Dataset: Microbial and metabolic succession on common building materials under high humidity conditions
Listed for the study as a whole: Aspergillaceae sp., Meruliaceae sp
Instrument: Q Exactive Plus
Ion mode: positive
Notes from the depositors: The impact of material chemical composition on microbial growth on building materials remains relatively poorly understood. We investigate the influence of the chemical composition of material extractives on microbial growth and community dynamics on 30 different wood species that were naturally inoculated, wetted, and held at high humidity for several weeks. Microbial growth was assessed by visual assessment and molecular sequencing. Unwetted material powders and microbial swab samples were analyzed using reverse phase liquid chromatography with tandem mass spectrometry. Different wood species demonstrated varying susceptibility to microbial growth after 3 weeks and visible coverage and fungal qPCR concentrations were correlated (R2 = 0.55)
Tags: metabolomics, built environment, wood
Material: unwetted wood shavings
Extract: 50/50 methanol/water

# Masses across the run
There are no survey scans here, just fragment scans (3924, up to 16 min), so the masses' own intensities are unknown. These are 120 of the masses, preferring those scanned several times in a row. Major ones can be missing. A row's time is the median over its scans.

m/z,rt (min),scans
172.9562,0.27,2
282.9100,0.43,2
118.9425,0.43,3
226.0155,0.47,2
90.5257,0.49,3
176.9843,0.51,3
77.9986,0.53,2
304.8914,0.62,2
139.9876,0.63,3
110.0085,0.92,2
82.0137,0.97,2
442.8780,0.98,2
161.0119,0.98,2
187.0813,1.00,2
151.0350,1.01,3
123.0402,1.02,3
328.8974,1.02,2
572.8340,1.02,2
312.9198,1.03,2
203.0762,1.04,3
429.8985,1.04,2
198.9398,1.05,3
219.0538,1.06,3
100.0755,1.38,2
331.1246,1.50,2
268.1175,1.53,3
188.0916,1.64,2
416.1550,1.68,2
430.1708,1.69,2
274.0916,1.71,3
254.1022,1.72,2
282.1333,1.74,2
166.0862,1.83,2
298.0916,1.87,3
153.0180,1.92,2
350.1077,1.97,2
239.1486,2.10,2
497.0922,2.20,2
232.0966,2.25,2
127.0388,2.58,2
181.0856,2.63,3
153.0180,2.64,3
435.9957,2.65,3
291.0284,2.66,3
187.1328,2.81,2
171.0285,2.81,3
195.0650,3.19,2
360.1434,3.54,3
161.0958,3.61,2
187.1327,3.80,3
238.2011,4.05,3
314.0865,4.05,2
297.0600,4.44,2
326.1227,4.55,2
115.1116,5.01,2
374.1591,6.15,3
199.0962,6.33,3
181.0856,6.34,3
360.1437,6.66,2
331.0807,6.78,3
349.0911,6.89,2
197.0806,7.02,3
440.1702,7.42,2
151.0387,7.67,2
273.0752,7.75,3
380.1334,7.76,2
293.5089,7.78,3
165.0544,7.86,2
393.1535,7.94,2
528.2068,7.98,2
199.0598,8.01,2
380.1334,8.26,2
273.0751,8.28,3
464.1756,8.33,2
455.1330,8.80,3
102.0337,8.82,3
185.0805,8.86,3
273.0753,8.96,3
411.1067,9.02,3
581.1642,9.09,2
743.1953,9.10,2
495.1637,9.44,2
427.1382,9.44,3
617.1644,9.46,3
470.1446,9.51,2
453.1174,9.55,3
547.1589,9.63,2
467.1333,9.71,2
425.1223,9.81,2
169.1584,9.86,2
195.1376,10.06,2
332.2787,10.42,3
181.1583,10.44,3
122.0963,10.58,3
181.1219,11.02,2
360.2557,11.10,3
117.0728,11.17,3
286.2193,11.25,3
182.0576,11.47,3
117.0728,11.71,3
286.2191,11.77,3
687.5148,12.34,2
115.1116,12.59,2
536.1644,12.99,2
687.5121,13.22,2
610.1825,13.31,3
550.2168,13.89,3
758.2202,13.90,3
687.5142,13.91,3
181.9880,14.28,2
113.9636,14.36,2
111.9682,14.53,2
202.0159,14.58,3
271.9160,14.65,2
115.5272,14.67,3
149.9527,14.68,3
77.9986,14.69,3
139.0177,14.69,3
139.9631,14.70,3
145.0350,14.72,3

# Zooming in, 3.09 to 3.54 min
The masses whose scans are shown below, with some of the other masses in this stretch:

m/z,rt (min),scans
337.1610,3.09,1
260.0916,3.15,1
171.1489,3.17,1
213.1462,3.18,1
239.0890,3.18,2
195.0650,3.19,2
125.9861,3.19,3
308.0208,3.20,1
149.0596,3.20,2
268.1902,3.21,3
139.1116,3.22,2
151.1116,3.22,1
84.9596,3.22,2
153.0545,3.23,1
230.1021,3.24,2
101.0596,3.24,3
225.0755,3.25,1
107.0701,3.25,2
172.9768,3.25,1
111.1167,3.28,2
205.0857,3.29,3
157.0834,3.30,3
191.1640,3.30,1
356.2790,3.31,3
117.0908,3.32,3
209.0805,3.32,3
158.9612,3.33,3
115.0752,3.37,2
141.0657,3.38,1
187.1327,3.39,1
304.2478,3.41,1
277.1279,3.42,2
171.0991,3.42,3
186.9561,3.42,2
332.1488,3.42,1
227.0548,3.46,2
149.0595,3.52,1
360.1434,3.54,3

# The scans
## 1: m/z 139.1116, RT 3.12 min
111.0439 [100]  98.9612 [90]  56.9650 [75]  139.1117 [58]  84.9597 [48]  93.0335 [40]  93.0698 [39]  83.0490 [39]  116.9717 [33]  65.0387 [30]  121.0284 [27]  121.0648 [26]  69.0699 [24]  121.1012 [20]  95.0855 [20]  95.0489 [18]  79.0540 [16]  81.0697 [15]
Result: Ion formula C9H15O+; adduct and structure open. Much of the strong signal is not assigned to this ion.

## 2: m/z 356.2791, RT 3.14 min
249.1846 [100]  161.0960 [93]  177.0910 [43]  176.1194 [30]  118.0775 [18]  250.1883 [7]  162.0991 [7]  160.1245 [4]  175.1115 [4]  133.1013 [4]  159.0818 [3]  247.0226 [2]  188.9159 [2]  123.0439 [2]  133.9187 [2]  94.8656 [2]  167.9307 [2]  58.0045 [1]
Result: Ion formula probably C20H38NO4+. (p = 0.78).
Peak assignments: 118.0775 = C9H10+•; 161.0960 = C11H13O+; 175.1115 = C12H15O+; 176.1194 = C12H16O+•; 177.0910 = C11H13O2+

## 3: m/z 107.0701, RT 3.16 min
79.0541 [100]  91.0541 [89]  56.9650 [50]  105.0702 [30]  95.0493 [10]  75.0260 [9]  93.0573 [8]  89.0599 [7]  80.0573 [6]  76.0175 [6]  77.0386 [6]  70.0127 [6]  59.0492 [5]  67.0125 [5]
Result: Ion formula C4H11O3+; adduct and structure open. Much of the strong signal is not assigned to this ion.

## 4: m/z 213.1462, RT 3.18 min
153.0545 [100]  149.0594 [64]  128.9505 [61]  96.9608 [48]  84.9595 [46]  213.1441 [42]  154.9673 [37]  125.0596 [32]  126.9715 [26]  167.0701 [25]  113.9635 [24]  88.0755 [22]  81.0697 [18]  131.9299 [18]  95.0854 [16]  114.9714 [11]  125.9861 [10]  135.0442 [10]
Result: Ion formula probably C10H22NaO3+. This ion alone may not settle the call. Much of the strong signal is not assigned to this ion.

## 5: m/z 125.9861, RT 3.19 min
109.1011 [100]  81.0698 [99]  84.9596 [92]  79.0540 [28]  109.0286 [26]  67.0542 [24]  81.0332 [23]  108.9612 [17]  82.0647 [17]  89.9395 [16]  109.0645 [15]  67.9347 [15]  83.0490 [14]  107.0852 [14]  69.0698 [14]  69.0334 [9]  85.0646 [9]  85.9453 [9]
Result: Formula: undetermined. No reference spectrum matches.

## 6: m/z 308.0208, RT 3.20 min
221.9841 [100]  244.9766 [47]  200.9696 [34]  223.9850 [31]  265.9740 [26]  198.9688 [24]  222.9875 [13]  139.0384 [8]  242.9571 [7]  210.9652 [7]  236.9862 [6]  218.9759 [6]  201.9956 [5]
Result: Likely inorganic or metal-containing ion. (p = 0.65)

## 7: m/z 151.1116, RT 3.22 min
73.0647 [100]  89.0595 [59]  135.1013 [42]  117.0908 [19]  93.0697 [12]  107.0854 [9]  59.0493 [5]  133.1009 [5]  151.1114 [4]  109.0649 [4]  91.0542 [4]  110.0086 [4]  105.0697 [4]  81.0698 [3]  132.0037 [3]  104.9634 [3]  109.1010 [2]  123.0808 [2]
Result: Ion formula C10H15O+; adduct and structure open. Much of the strong signal is not assigned to this ion.

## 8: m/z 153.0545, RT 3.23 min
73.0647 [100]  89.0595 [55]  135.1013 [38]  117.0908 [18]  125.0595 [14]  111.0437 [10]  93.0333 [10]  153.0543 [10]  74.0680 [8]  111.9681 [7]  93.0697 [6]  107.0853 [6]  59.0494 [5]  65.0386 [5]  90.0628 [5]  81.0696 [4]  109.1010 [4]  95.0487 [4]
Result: Ion formula C8H9O3+; adduct and structure open.

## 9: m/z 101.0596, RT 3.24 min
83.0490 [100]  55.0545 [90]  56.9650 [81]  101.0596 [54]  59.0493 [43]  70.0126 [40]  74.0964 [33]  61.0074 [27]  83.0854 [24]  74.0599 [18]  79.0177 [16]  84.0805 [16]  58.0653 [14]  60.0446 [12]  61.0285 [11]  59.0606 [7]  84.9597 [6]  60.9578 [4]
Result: Neutral losses: H2O to 83.0490, C2H2O to 59.0493, CH2O2 to 55.0545. Low-mass fragments fit 83.0490 C5H7O+, 61.0285 C2H5O2+, 60.0446 C2H6NO+, 59.0606 C2H7N2+, 59.0493 C3H7O+, 55.0545 C4H7+. Formula: undetermined. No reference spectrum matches.

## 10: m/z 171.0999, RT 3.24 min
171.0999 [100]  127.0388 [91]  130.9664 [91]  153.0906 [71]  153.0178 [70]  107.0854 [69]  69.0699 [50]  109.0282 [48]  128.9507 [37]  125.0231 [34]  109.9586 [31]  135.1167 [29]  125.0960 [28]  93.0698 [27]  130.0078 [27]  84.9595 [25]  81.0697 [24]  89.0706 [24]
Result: Ion formula probably C7H16NaO3+. This ion alone may not settle the call. Much of the strong signal is not assigned to this ion.

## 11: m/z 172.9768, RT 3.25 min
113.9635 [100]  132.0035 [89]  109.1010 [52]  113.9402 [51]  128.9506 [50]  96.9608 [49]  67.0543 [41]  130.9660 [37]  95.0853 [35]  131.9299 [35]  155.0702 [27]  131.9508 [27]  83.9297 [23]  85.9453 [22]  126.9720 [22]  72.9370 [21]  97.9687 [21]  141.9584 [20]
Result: Likely inorganic or metal-containing ion. (p = 0.80)

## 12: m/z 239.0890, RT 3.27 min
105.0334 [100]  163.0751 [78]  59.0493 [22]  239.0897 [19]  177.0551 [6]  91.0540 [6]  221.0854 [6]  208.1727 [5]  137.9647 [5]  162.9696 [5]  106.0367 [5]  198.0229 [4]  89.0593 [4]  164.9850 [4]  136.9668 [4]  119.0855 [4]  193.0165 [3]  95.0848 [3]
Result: Tentatively Lactone G (AA-DEG), O=C1CCCCC(=O)OCCOCCO1 (C10H16O5, [M+Na]+). This ion alone may not settle the call. (p = 0.58).
Peak assignments: 59.0493 = C3H7O+; 89.0593 = C4H9O2+; 91.0540 = C7H7+; 105.0334 = C7H5O+; 163.0751 = C10H11O2+; 239.0897 = C10H16NaO5+ precursor

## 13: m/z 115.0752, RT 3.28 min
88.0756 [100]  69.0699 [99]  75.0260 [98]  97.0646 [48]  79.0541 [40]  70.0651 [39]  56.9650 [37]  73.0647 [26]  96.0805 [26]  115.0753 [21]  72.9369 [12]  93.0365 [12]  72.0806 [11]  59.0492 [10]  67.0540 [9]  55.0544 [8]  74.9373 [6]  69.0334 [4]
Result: Neutral losses: H2O to 97.0646, 2 H2O to 79.0541, C2H2O to 73.0647, CH2O2 to 69.0699. Low-mass fragments fit 97.0646 C6H9O+, 73.0647 C4H9O+, 70.0651 C4H8N+, 69.0699 C5H9+, 67.0540 C5H7+, 59.0492 C3H7O+, 55.0544 C4H7+. Formula: undetermined. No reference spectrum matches.

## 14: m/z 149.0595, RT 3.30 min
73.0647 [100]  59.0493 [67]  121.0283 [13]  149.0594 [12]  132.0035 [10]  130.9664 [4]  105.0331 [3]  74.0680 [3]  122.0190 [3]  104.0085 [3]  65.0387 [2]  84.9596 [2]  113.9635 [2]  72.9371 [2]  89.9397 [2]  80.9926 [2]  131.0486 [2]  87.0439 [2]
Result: Ion formula C9H9O2+; adduct and structure open.

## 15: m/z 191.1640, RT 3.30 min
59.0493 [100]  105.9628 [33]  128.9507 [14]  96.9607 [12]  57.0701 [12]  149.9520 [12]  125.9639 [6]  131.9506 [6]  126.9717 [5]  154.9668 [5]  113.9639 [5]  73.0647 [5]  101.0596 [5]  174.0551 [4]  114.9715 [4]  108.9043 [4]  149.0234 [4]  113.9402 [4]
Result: C10H23O3+; most likely C10H22O3 as [M+H]+. No structure assigned. (p = 0.80).
Ranked candidates for C10H22O3 [M+H]+: 1-(1-butoxypropan-2-yloxy)propan-2-ol, CCCCOCC(C)OCC(C)O: 18%; 2-(2-butoxypropoxy)propan-1-ol, CCCCOC(C)COC(C)CO: 5%; none of these: 77%
Peak assignments: 57.0701 = C4H9+; 59.0493 = C3H7O+; 73.0647 = C4H9O+; 101.0596 = C5H9O2+

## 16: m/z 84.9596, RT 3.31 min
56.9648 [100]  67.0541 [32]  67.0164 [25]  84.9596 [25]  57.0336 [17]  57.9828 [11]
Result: Neutral losses: CO to 56.9648. Formula: undetermined. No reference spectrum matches.

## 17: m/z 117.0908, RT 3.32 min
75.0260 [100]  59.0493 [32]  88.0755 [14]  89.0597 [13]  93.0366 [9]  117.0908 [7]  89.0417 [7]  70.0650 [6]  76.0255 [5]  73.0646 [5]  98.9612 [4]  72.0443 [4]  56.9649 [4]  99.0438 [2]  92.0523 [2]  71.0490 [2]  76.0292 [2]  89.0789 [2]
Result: Ion formula probably C6H13O2+. This scan alone may not settle the call. Much of the strong signal is not assigned to this ion.

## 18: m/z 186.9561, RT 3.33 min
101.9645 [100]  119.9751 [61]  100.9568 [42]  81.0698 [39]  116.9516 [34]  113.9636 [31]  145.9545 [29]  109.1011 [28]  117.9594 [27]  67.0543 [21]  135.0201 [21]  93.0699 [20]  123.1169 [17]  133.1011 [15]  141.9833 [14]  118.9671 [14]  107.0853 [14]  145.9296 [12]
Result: Likely inorganic or metal-containing ion. (p = 0.80)

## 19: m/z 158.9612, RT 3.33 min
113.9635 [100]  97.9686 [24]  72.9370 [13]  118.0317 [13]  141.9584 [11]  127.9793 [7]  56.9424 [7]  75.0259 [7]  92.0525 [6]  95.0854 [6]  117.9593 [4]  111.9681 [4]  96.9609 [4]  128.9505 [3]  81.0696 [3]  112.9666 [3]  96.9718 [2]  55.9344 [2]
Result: Likely inorganic or metal-containing ion. (p = 0.80)

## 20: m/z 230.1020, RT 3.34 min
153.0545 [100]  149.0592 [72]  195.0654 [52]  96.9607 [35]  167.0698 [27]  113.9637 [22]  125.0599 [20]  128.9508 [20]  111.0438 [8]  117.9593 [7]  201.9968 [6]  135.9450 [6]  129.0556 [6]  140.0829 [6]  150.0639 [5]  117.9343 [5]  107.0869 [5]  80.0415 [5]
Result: C10H16NO5+; most likely C10H12O5 as [M+NH4]+. No structure assigned. (p = 0.97).
Peak assignments: 111.0438 = C6H7O2+; 125.0599 = C7H9O2+; 149.0592 = C9H9O2+; 153.0545 = C8H9O3+ loss of C2H7NO2; 167.0698 = C9H11O3+ loss of CH5NO2; 195.0654 = C10H11O4+ loss of H2O + NH3

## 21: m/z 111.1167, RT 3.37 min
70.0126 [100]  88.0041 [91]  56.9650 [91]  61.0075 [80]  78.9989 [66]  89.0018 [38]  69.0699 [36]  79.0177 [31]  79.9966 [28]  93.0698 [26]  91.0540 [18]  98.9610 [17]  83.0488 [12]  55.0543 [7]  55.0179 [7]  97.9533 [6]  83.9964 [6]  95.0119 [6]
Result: Ion formula probably C8H15+. May be an in-source fragment. Much of the strong signal is not assigned to this ion.

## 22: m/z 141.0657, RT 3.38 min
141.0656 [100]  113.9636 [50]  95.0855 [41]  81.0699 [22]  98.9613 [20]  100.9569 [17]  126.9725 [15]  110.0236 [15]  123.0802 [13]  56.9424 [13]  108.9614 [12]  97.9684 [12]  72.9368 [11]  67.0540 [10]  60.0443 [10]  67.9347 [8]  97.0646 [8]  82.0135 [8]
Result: C6H9N2O2+; most likely C6H8N2O2 as [M+H]+. No structure assigned. Much of the strong signal is not assigned to this ion.

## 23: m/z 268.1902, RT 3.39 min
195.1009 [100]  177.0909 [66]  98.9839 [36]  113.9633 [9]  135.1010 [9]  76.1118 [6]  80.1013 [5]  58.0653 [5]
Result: Ion formula C15H26NO3+; adduct and structure open. Much of the strong signal is not assigned to this ion.

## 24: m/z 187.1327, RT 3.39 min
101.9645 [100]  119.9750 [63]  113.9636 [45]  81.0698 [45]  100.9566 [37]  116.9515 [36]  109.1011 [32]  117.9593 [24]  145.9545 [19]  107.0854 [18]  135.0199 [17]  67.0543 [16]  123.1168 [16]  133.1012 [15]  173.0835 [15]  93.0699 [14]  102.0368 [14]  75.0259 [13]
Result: C10H19O3+; most likely C10H18O3 as [M+H]+. No structure assigned. Much of the strong signal is not assigned to this ion.

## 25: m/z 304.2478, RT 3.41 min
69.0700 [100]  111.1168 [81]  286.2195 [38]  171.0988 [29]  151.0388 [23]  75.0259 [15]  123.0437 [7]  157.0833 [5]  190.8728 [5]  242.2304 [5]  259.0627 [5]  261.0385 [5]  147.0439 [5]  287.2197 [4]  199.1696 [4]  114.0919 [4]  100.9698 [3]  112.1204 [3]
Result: Tentatively 2,2,4-Trimethyl-1,3-pentadienol diisobutyrate, CC(C)C(=O)OCC(C)(C)C(OC(=O)C(C)C)C(C)C (C16H30O4, [M+NH4]+). (p = 0.64).
Ranked candidates for C16H30O4 [M+NH4]+: 2,2,4-Trimethyl-1,3-pentadienol diisobutyrate, CC(C)C(=O)OCC(C)(C)C(OC(=O)C(C)C)C(C)C: 64%; none of these: 36%
Peak assignments: 69.0700 = C5H9+; 111.1168 = C8H15+; 123.0437 = C7H7O2+; 199.1696 = C12H23O2+

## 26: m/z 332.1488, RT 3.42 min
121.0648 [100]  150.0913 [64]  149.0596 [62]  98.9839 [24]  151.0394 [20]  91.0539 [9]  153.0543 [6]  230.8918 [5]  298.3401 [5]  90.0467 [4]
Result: C18H22NO5+; most likely C18H21NO5 as [M+H]+. No structure assigned. (p = 1.00).
Peak assignments: 91.0539 = C7H7+; 121.0648 = C8H9O+; 149.0596 = C9H9O2+; 150.0913 = C9H12NO+; 151.0394 = C8H7O3+; 153.0543 = C8H9O3+

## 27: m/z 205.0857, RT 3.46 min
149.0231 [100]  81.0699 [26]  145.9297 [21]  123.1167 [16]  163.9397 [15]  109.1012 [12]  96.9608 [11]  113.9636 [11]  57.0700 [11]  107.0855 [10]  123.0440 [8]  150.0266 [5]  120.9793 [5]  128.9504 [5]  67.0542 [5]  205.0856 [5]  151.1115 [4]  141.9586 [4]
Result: Ion formula C12H13O3+; adduct and structure open. (p = 0.96).
Ranked candidates for C12H14O4 [M+H-H2O]+: Monobutyl phthalate, CCCCOC(=O)c1ccccc1C(=O)O: 10%; none of these: 90%
Peak assignments: 57.0700 = C4H9+; 67.0542 = C5H7+; 81.0699 = C6H9+; 107.0855 = C8H11+ loss of C4H2O3; 123.0440 = C7H7O2+ loss of C5H6O; 149.0231 = C8H5O3+ loss of C4H8; 205.0856 = C12H13O3+ precursor

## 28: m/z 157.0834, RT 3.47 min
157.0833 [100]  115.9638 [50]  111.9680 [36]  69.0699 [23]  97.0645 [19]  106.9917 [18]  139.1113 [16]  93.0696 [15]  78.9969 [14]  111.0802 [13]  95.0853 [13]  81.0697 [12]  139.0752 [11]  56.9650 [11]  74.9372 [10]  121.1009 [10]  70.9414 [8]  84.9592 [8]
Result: Ion formula probably C6H14NaO3+. This scan alone may not settle the call. Much of the strong signal is not assigned to this ion.

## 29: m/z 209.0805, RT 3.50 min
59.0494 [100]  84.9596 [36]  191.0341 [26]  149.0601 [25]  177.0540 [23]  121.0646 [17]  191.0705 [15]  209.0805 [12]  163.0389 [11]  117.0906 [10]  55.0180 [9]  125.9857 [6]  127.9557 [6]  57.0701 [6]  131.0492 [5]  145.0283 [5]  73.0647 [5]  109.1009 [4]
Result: Ion formula C11H13O4+; adduct and structure open. (p = 1.00).
Ranked candidates for C11H12O4 [M+H]+: Sinapaldehyde, COc1cc(C=CC=O)cc(OC)c1O: 19%; Methyl ferulate, COC(=O)C=Cc1ccc(O)c(OC)c1: 6%; none of these: 75%
Peak assignments: 55.0180 = C3H3O+; 57.0701 = C4H9+; 59.0494 = C3H7O+; 73.0647 = C4H9O+; 109.1009 = C8H13+ loss of C3O4; 121.0646 = C8H9O+ loss of C3H4O3; 131.0492 = C9H7O+ loss of C2H6O3; 145.0283 = C9H5O2+; 149.0601 = C9H9O2+ loss of C2H4O2; 163.0389 = C9H7O3+ loss of C2H6O; 177.0540 = C10H9O3+ loss of CH4O; 191.0705 = C11H11O3+ loss of H2O; 209.0805 = C11H13O4+ precursor

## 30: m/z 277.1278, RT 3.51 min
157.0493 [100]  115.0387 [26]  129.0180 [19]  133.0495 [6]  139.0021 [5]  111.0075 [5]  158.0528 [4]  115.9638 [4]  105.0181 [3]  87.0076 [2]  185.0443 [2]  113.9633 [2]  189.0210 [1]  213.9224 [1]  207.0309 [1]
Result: [M+H]+ of Triethyl citrate (C12H20O7); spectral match. CCOC(=O)CC(O)(CC(=O)OCC)C(=O)OCC.
Peak assignments: 87.0076 = C3H3O3+; 105.0181 = C3H5O4+; 111.0075 = C5H3O3+; 115.0387 = C5H7O3+; 129.0180 = C5H5O4+; 133.0495 = C5H9O4+; 157.0493 = C7H9O4+

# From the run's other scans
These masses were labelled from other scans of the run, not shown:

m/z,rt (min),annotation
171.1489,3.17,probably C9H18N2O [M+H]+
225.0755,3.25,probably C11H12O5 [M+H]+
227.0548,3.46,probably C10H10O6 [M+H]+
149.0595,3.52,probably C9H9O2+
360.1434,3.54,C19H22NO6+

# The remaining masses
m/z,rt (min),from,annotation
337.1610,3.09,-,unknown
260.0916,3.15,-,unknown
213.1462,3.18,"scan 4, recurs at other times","tentatively C10H22NaO3+ (the spectrum may be mixed) (perhaps background, or a peak's tail)"
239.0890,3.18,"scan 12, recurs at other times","tentatively Lactone G (AA-DEG), C10H16O5 [M+Na]+, usually a lab contaminant (perhaps background, or a peak's tail)"
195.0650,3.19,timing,probably [M+H-H2O]+ of the molecule that gives 230.1021 (C10H12O5)
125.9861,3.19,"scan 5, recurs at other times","unknown (perhaps background, or a peak's tail)"
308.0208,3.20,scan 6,probably an inorganic or metal-containing ion
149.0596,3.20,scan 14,probably C9H9O2+
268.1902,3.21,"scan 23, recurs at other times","probably C15H26NO3+ (the spectrum may be mixed) (perhaps background, or a peak's tail)"
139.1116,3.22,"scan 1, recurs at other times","probably C9H15O+ (the spectrum may be mixed) (perhaps background, or a peak's tail)"
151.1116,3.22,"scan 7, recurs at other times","probably C10H15O+ (the spectrum may be mixed) (perhaps background, or a peak's tail)"
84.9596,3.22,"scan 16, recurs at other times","unknown (perhaps background, or a peak's tail)"
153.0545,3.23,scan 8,probably C8H9O3+
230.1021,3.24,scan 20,probably C10H12O5 [M+NH4]+
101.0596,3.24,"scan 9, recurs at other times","unknown (perhaps background, or a peak's tail)"
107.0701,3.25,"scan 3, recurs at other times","probably C4H11O3+ (the spectrum may be mixed) (perhaps background, or a peak's tail)"
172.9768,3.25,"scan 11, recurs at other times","probably an inorganic or metal-containing ion (perhaps background, or a peak's tail)"
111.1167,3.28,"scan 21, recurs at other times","tentatively C8H15+ (the spectrum may be mixed) (perhaps background, or a peak's tail)"
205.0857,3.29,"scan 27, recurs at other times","C12H13O3+ (perhaps background, or a peak's tail)"
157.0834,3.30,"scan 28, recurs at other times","tentatively C6H14NaO3+ (the spectrum may be mixed) (perhaps background, or a peak's tail)"
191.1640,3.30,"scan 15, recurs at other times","probably C10H22O3 [M+H]+ (perhaps background, or a peak's tail)"
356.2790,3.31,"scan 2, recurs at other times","tentatively C20H38NO4+ (perhaps background, or a peak's tail)"
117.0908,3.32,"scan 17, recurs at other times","tentatively C6H13O2+ (the spectrum may be mixed) (perhaps background, or a peak's tail)"
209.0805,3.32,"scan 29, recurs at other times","C11H13O4+ (perhaps background, or a peak's tail)"
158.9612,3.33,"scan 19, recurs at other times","probably an inorganic or metal-containing ion (perhaps background, or a peak's tail)"
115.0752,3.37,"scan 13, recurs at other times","unknown (perhaps background, or a peak's tail)"
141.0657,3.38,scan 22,probably C6H8N2O2 [M+H]+ (the spectrum may be mixed)
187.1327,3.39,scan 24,probably C10H18O3 [M+H]+ (the spectrum may be mixed)
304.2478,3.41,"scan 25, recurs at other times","tentatively 2,2,4-Trimethyl-1,3-pentadienol diisobutyrate, C16H30O4 [M+NH4]+, usually a lab contaminant (perhaps background, or a peak's tail)"
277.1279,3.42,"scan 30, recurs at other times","putatively Triethyl citrate, C12H20O7 [M+H]+, usually a lab contaminant (perhaps background, or a peak's tail)"
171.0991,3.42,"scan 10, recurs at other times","tentatively C7H16NaO3+ (the spectrum may be mixed) (perhaps background, or a peak's tail)"
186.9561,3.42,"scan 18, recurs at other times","probably an inorganic or metal-containing ion (perhaps background, or a peak's tail)"
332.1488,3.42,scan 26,probably C18H21NO5 [M+H]+

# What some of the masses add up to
- At 3.24 min, 2 masses probably come from one molecule, C10H12O5: 230.1021 [M+NH4]+ and 195.0650 [M+H-H2O]+.